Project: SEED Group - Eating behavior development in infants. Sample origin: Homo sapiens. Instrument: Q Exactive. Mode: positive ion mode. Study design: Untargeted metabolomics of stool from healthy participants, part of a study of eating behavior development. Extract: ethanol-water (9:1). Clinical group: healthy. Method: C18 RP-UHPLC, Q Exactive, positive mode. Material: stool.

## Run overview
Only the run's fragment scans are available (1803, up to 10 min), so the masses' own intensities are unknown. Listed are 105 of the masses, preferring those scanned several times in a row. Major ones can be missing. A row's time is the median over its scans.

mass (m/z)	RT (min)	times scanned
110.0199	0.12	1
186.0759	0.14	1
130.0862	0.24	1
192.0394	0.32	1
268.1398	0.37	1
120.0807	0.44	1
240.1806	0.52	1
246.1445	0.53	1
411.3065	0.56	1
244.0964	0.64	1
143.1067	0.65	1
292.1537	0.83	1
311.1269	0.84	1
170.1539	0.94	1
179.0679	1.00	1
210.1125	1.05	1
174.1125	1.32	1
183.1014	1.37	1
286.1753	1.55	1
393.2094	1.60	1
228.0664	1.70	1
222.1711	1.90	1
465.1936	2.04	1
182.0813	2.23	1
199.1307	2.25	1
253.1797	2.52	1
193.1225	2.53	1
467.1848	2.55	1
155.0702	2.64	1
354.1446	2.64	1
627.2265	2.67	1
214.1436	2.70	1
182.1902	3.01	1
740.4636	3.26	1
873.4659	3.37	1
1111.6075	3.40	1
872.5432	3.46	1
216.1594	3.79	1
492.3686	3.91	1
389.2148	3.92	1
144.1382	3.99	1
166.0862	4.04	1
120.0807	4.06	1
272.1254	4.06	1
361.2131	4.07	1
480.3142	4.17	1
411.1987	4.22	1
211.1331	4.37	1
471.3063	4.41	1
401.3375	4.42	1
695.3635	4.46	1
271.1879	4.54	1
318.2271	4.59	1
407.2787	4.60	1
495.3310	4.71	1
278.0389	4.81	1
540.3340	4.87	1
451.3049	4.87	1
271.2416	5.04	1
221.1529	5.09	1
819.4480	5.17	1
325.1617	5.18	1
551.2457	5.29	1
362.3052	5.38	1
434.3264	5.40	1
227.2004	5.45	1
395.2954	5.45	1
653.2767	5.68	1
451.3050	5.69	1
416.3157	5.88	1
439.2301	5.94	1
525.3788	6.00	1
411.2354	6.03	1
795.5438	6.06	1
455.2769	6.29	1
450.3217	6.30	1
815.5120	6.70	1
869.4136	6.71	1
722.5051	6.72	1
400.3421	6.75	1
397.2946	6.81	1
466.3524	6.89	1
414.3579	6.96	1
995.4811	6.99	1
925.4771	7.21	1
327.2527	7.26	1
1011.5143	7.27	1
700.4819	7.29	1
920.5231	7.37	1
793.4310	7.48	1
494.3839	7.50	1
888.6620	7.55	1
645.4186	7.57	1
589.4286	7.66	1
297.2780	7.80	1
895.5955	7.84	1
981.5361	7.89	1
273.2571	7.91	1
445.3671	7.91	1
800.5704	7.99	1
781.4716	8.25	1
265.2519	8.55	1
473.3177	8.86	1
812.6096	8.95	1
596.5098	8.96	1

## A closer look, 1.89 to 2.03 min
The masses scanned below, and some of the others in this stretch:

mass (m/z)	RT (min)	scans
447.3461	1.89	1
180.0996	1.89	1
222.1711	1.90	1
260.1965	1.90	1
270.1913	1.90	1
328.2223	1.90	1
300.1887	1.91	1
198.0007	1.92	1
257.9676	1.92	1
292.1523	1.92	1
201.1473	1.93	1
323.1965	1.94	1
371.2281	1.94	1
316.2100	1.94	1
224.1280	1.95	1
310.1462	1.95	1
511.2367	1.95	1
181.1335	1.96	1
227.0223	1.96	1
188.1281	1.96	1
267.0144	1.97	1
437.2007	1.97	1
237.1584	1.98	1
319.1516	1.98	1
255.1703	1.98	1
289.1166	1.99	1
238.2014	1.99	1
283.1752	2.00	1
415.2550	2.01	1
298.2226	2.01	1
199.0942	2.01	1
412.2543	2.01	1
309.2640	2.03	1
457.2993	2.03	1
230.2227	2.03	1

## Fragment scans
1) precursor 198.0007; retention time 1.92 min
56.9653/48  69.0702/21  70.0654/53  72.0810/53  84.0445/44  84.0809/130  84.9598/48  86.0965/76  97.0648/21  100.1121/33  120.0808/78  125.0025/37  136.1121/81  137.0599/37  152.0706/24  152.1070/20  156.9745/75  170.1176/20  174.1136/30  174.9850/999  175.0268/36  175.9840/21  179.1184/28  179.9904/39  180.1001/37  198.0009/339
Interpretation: Formula: undetermined. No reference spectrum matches.

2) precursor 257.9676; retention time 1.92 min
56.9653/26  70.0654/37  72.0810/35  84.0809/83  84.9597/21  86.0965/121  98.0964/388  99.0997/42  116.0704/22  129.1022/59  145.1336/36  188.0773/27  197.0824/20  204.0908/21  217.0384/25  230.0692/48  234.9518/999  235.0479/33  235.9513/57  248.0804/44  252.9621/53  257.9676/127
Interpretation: Reads as inorganic or metal-containing ion. A better scan would help confirm this. Confidence 0.76.

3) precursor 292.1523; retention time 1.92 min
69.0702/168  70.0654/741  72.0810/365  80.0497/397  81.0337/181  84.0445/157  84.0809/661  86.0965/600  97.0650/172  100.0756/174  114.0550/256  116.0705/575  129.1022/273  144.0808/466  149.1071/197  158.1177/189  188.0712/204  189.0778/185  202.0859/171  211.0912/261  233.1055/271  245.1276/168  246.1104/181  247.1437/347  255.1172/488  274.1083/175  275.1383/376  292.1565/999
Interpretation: Precursor loses C2H6O to 246.1104. Small ions: 158.1177 C8H16NO2+, 149.1071 C9H13N2+, 116.0705 C5H10NO2+, 114.0550 C5H8NO2+, 97.0650 C6H9O+, 86.0965 C5H12N+, 84.0809 C5H10N+, 84.0445 C4H6NO+, 81.0337 C5H5O+, 80.0497 C5H6N+, 72.0810 C4H10N+, 70.0654 C4H8N+, 69.0702 C5H9+. Possible markers: 86.0965 (leucine or isoleucine immonium), 84.0809 (lysine or pipecolate immonium), 84.0445 (glutamate or glutamine fragment). Candidate ion formulas, none certain: C16H22NO4+ 0.48. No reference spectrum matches.

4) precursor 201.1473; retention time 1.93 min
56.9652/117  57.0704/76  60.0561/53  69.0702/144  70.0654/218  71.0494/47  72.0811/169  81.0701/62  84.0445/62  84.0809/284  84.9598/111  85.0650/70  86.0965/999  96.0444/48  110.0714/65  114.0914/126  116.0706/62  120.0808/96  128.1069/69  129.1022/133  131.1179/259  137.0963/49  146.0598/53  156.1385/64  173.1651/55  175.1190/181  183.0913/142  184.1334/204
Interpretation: Small ions: 156.1385 C9H18NO+, 85.0650 C5H9O+, 81.0701 C6H9+, 69.0702 C5H9+, 57.0704 C4H9+. Formula: undetermined. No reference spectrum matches.

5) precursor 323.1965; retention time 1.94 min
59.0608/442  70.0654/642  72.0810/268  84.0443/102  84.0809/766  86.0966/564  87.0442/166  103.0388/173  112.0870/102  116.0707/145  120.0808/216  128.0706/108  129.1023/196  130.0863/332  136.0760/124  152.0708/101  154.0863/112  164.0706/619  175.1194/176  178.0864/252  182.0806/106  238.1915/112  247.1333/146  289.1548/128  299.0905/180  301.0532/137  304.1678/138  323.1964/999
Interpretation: Likely formula C17H26N2O4 ([M+H]+, ion C17H27N2O4+). A better scan would help confirm this. Confidence 0.75.
Annotated peaks:
  59.0608 C2H7N2+
  70.0654 C4H8N+
  72.0810 C4H10N+
  84.0443 C4H6NO+
  84.0809 C5H10N+
  86.0966 C5H12N+
  87.0442 C4H7O2+
  103.0388 C4H7O3+
  116.0707 C5H10NO2+
  120.0808 C8H10N+
  128.0706 C6H10NO2+
  129.1023 C6H13N2O+
  130.0863 C6H12NO2+
  136.0760 C8H10NO+
  152.0708 C8H10NO2+
  154.0863 C8H12NO2+
  164.0706 C9H10NO2+
  178.0864 C10H12NO2+
  182.0806 C9H12NO3+
  247.1333 C15H19O3+ (C2H8N2O lost)
  289.1548 C16H21N2O3+
  323.1964 C17H27N2O4+ precursor

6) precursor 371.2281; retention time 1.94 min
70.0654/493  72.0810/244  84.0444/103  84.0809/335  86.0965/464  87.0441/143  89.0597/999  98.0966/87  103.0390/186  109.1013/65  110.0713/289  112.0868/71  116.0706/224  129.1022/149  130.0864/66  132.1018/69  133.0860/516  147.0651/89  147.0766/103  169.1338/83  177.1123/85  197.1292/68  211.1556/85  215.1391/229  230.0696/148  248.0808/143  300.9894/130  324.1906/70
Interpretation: Small ions: 169.1338 C9H17N2O+, 147.0766 C5H11N2O3+, 130.0864 C6H12NO2+, 116.0706 C5H10NO2+, 112.0868 C5H10N3+, 109.1013 C8H13+, 103.0390 C4H7O3+, 98.0966 C6H12N+, 89.0597 C4H9O2+, 87.0441 C4H7O2+, 86.0965 C5H12N+, 84.0809 C5H10N+, 84.0444 C4H6NO+, 72.0810 C4H10N+, 70.0654 C4H8N+. Possible markers: 89.0597 (polyethylene glycol unit), 86.0965 (leucine or isoleucine immonium), 84.0809 (lysine or pipecolate immonium). Candidate ion formulas, none certain: C17H31N4O5+ 0.18. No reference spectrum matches.

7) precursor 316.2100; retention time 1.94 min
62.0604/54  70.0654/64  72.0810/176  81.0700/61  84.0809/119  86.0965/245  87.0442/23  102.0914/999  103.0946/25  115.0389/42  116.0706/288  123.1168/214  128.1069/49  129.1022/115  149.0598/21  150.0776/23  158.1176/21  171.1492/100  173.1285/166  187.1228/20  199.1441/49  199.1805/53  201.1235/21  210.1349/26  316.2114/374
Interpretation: Likely formula C16H29NO5 ([M+H]+, ion C16H30NO5+). A better scan would help confirm this. Confidence 0.82.
Candidates for C16H29NO5 [M+H]+, with the chance of each:
  COC(=O)CCC(=O)OCCN1C(C)(C)CC(O)CC1(C)C: 0.40
  C=C(CC(=O)OC)OOCCN1C(C)(C)CC(O)CC1(C)C: 0.05
  COC(=O)CCC(=O)OCCN1C(C)(C)CCC(O)C1(C)C: 0.03
  something else: 0.52
Annotated peaks:
  62.0604 C2H8NO+
  70.0654 C4H8N+
  72.0810 C4H10N+
  81.0700 C6H9+
  84.0809 C5H10N+
  86.0965 C5H12N+
  102.0914 C5H12NO+
  115.0389 C5H7O3+
  116.0706 C5H10NO2+
  123.1168 C9H15+
  128.1069 C7H14NO+
  316.2114 C16H30NO5+ precursor

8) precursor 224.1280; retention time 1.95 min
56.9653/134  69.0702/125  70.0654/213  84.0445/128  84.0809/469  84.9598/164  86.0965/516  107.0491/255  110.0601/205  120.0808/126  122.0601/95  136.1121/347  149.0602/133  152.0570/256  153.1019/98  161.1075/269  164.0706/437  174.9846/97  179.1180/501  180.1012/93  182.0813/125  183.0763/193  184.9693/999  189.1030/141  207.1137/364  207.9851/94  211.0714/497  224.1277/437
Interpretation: Best ion formula, uncertain: C12H18NO3+. Much of the strong signal is not assigned to this ion.

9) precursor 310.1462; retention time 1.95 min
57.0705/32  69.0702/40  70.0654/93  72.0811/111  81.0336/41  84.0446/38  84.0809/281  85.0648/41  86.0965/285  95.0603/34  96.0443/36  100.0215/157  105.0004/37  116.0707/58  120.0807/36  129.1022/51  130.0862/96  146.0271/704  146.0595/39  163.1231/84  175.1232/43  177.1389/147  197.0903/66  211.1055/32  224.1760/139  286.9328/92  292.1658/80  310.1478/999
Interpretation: Small ions: 120.0807 C8H10N+, 116.0707 C5H10NO2+, 86.0965 C5H12N+, 84.0809 C5H10N+, 84.0446 C4H6NO+, 81.0336 C5H5O+, 72.0811 C4H10N+, 70.0654 C4H8N+, 69.0702 C5H9+. Possible markers: 86.0965 (leucine or isoleucine immonium), 84.0809 (lysine or pipecolate immonium). Candidate ion formulas, none certain: C16H24NO3S+ 0.23. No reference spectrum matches.

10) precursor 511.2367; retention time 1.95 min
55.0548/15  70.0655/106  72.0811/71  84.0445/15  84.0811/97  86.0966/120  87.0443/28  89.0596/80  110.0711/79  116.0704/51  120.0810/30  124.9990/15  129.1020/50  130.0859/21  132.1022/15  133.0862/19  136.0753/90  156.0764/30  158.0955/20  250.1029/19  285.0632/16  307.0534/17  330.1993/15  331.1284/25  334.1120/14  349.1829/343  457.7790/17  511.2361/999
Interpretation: Best ion formula, uncertain: C21H36N4NaO9+. Another ion of the same compound would help confirm this. Confidence 0.56.
Annotated peaks:
  55.0548 C4H7+
  70.0655 C4H8N+
  72.0811 C4H10N+
  84.0445 C4H6NO+
  84.0811 C5H10N+
  86.0966 C5H12N+
  87.0443 C4H7O2+
  89.0596 C4H9O2+
  110.0711 C5H8N3+
  116.0704 C5H10NO2+
  120.0810 C8H10N+
  129.1020 C6H13N2O+
  130.0859 C6H12NO2+
  132.1022 C6H14NO2+
  133.0862 C6H13O3+
  136.0753 C8H10NO+
  156.0764 C6H10N3O2+
  158.0955 C11H12N+
  250.1029 C8H16N3O6+
  330.1993 C13H29N3NaO5+
  511.2361 C21H36N4NaO9+ precursor

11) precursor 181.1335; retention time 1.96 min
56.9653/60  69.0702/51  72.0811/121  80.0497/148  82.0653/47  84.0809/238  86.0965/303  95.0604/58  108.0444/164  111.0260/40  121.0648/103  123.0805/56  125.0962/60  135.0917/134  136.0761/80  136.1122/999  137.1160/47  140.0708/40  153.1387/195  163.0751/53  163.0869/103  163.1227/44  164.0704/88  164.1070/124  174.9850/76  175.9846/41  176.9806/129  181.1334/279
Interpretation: Composition C10H17N2O+; not identified further. Confidence 0.99.
Annotated peaks:
  69.0702 C5H9+
  72.0811 C4H10N+
  80.0497 C5H6N+
  82.0653 C5H8N+ (C5H9NO lost)
  84.0809 C5H10N+ (C5H7NO lost)
  86.0965 C5H12N+ (C5H5NO lost)
  95.0604 C5H7N2+ (C5H10O lost)
  108.0444 C6H6NO+ (C4H11N lost)
  121.0648 C8H9O+ (C2H8N2 lost)
  123.0805 C8H11O+ (C2H6N2 lost)
  125.0962 C8H13O+ (C2H4N2 lost)
  135.0917 C8H11N2+ (C2H6O lost)
  136.0761 C8H10NO+ (C2H7N lost)
  136.1122 C9H14N+ (CH3NO lost)
  153.1387 C9H17N2+ (CO lost)
  163.1227 C10H15N2+ (H2O lost)
  164.1070 C10H14NO+ (NH3 lost)
  181.1334 C10H17N2O+ precursor

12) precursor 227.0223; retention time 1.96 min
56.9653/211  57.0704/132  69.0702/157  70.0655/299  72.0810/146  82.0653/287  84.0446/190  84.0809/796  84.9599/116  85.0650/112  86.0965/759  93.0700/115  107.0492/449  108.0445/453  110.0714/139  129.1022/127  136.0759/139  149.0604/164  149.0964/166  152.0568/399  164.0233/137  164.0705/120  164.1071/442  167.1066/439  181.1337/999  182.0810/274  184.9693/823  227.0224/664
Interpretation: Small ions: 85.0650 C5H9O+, 84.0446 C4H6NO+, 69.0702 C5H9+, 57.0704 C4H9+. Possible markers: 84.0446 (glutamate or glutamine fragment). Formula: undetermined. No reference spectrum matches.

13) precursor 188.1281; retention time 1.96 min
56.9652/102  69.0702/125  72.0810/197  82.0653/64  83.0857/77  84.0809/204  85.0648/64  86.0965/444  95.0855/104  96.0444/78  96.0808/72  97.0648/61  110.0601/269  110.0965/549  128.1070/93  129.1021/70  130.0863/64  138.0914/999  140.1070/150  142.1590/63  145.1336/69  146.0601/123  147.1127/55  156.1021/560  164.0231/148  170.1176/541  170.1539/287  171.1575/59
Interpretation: Likely formula C9H17NO3 ([M+H]+, ion C9H18NO3+). Confidence 0.88.
Annotated peaks:
  69.0702 C5H9+
  72.0810 C4H10N+
  82.0653 C5H8N+
  83.0857 C6H11+
  84.0809 C5H10N+
  85.0648 C5H9O+
  86.0965 C5H12N+
  95.0855 C7H11+ (C2H7NO3 lost)
  96.0444 C5H6NO+
  96.0808 C6H10N+ (C3H8O3 lost)
  97.0648 C6H9O+ (C3H9NO2 lost)
  110.0601 C6H8NO+
  110.0965 C7H12N+ (C2H6O3 lost)
  128.1070 C7H14NO+ (C2H4O2 lost)
  130.0863 C6H12NO2+ (C3H6O lost)
  138.0914 C8H12NO+
  140.1070 C8H14NO+ (CH4O2 lost)
  156.1021 C8H14NO2+ (CH4O lost)
  170.1176 C9H16NO2+ (H2O lost)

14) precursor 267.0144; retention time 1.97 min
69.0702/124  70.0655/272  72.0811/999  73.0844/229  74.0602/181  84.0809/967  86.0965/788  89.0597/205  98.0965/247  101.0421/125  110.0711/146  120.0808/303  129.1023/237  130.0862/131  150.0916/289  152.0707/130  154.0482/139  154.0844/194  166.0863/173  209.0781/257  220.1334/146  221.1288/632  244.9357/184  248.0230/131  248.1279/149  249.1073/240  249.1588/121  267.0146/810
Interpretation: Formula: undetermined. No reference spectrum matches.

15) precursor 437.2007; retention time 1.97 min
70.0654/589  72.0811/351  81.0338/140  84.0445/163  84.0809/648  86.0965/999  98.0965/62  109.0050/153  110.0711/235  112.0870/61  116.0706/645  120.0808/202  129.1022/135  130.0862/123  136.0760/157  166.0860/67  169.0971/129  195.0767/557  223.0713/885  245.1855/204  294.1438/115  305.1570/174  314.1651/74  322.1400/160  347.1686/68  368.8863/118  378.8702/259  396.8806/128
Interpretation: Best ion formula, uncertain: C20H29N4O7+. This spectrum alone may not be enough to confirm it. Confidence 0.63.
Annotated peaks:
  70.0654 C4H8N+
  72.0811 C4H10N+
  81.0338 C5H5O+
  84.0445 C4H6NO+
  84.0809 C5H10N+
  86.0965 C5H12N+
  98.0965 C6H12N+
  110.0711 C5H8N3+
  112.0870 C5H10N3+
  116.0706 C5H10NO2+
  120.0808 C8H10N+
  129.1022 C6H13N2O+
  130.0862 C6H12NO2+
  136.0760 C8H10NO+
  166.0860 C9H12NO2+
  169.0971 C8H13N2O2+
  195.0767 C9H11N2O3+
  223.0713 C10H11N2O4+
  245.1855 C12H25N2O3+
  294.1438 C14H20N3O4+
  322.1400 C15H20N3O5+

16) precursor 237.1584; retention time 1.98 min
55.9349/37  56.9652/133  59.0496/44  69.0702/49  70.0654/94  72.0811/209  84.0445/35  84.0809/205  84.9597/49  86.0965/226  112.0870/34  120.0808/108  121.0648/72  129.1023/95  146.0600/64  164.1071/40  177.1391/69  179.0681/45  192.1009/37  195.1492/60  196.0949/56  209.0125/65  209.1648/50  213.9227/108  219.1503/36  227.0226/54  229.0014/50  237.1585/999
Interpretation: Best ion formula, uncertain: C13H21N2O2+. Confidence 0.55.
Annotated peaks:
  59.0496 C3H7O+
  69.0702 C5H9+
  70.0654 C4H8N+
  72.0811 C4H10N+
  84.0445 C4H6NO+
  84.0809 C5H10N+
  86.0965 C5H12N+
  120.0808 C8H10N+
  121.0648 C8H9O+
  129.1023 C6H13N2O+
  164.1071 C10H14NO+ (C3H7NO lost)
  177.1391 C11H17N2+ (C2H4O2 lost)
  192.1009 C11H14NO2+ (C2H7N lost)
  195.1492 C11H19N2O+ (C2H2O lost)
  209.1648 C12H21N2O+ (CO lost)
  219.1503 C13H19N2O+ (H2O lost)
  237.1585 C13H21N2O2+ precursor

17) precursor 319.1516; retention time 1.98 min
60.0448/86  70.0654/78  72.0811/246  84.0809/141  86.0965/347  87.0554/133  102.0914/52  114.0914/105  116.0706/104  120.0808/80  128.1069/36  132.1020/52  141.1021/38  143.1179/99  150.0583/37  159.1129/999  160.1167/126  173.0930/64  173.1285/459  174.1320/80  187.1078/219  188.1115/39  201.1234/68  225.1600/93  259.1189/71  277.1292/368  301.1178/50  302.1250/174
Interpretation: Best ion formula, uncertain: C14H19N6O3+. A better scan would help confirm this. Confidence 0.67.
Annotated peaks:
  60.0448 C2H6NO+
  70.0654 C4H8N+
  72.0811 C4H10N+
  84.0809 C5H10N+
  86.0965 C5H12N+
  87.0554 C3H7N2O+
  102.0914 C5H12NO+
  114.0914 C6H12NO+
  116.0706 C5H10NO2+
  120.0808 C8H10N+
  132.1020 C6H14NO2+
  143.1179 C7H15N2O+
  159.1129 C7H15N2O2+
  173.0930 C7H13N2O3+
  187.1078 C8H15N2O3+
  259.1189 C13H15N4O2+ (CH4N2O lost)
  277.1292 C13H17N4O3+ (CH2N2 lost)
  302.1250 C14H16N5O3+ (NH3 lost)

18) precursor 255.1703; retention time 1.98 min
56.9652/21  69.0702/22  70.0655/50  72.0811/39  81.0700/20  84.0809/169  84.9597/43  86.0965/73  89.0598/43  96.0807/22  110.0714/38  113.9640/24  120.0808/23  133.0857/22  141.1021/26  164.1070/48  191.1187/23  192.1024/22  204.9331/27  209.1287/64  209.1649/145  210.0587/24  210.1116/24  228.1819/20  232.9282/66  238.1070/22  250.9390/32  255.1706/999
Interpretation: Best ion formula, uncertain: C13H23N2O3+. Confidence 0.80.
Annotated peaks:
  69.0702 C5H9+
  70.0655 C4H8N+
  72.0811 C4H10N+
  81.0700 C6H9+
  84.0809 C5H10N+
  86.0965 C5H12N+
  96.0807 C6H10N+
  120.0808 C8H10N+
  141.1021 C7H13N2O+
  164.1070 C10H14NO+ (C3H9NO2 lost)
  191.1187 C11H15N2O+
  192.1024 C11H14NO2+
  209.1287 C11H17N2O2+ (C2H6O lost)
  209.1649 C12H21N2O+ (CH2O2 lost)
  210.1116 C11H16NO3+ (C2H7N lost)
  255.1706 C13H23N2O3+ precursor

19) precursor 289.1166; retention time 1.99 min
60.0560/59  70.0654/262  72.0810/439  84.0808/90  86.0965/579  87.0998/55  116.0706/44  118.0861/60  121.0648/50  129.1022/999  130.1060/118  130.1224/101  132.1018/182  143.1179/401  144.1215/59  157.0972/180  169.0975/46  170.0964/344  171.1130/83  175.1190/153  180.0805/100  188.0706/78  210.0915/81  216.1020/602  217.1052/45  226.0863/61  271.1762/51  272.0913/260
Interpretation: Likely formula C15H16N2O4 ([M+H]+, ion C15H17N2O4+). Confidence 0.87.
Candidates for C15H16N2O4 [M+H]+, with the chance of each:
  O=C(O)CCC1NC(C(=O)O)Cc2c1[nH]c1ccccc21: 0.48
  something else: 0.52
Annotated peaks:
  70.0654 C4H8N+
  72.0810 C4H10N+
  84.0808 C5H10N+
  86.0965 C5H12N+
  116.0706 C5H10NO2+
  118.0861 C5H12NO2+
  121.0648 C8H9O+
  157.0972 C7H13N2O2+
  169.0975 C8H13N2O2+
  170.0964 C12H12N+
  180.0805 C13H10N+
  188.0706 C11H10NO2+
  210.0915 C14H12NO+ (CH5NO3 lost)
  216.1020 C13H14NO2+ (C2H3NO2 lost)
  226.0863 C14H12NO2+ (CH5NO2 lost)
  272.0913 C15H14NO4+ (NH3 lost)

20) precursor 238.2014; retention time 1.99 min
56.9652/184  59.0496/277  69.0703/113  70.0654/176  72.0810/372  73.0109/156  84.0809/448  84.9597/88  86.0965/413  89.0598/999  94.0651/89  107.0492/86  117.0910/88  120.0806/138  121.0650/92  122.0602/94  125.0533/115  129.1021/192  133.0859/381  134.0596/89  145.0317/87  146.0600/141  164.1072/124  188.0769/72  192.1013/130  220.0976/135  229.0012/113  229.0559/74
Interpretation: Best ion formula, uncertain: C11H28NO4+. This spectrum alone may not be enough to confirm it. Confidence 0.55.
Annotated peaks:
  59.0496 C3H7O+
  69.0703 C5H9+
  89.0598 C4H9O2+
  117.0910 C6H13O2+

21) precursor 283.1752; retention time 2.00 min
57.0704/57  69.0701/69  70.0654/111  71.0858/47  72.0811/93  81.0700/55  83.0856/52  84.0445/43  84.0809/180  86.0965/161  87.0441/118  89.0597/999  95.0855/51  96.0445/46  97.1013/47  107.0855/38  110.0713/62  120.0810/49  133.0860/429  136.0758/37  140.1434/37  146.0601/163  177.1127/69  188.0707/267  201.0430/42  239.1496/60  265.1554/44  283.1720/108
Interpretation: Small ions: 89.0597 C4H9O2+, 86.0965 C5H12N+, 84.0809 C5H10N+, 83.0856 C6H11+, 81.0700 C6H9+, 72.0811 C4H10N+, 70.0654 C4H8N+, 69.0701 C5H9+, 57.0704 C4H9+. Possible markers: 89.0597 (polyethylene glycol unit), 86.0965 (leucine or isoleucine immonium), 84.0809 (lysine or pipecolate immonium). Formula: undetermined. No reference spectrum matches.

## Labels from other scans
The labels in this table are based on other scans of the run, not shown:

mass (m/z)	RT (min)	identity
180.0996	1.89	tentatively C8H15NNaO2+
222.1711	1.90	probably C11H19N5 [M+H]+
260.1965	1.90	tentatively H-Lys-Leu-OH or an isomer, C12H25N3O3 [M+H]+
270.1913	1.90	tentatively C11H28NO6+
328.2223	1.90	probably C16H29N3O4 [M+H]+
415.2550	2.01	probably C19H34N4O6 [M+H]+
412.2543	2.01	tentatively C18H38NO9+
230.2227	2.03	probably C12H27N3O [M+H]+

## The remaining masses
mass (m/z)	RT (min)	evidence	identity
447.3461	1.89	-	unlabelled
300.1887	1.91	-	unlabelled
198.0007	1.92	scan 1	unlabelled
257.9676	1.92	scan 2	probably an inorganic or metal-containing ion
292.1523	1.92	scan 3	unlabelled
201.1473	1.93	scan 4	unlabelled
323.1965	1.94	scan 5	probably C17H26N2O4 [M+H]+
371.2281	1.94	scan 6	unlabelled
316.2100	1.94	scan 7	probably C16H29NO5 [M+H]+
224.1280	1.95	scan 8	tentatively C12H18NO3+ (the spectrum may be mixed)
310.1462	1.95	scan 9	unlabelled
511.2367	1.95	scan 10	tentatively C21H36N4NaO9+
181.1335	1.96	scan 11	C10H17N2O+
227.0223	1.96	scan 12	unlabelled
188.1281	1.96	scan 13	probably C9H17NO3 [M+H]+
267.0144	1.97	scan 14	unlabelled
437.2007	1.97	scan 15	tentatively C20H29N4O7+
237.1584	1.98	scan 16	tentatively C13H21N2O2+
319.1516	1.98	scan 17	tentatively C14H19N6O3+
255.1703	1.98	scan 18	tentatively C13H23N2O3+
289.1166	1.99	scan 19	probably C15H16N2O4 [M+H]+
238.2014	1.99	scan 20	tentatively C11H28NO4+
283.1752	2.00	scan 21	unlabelled
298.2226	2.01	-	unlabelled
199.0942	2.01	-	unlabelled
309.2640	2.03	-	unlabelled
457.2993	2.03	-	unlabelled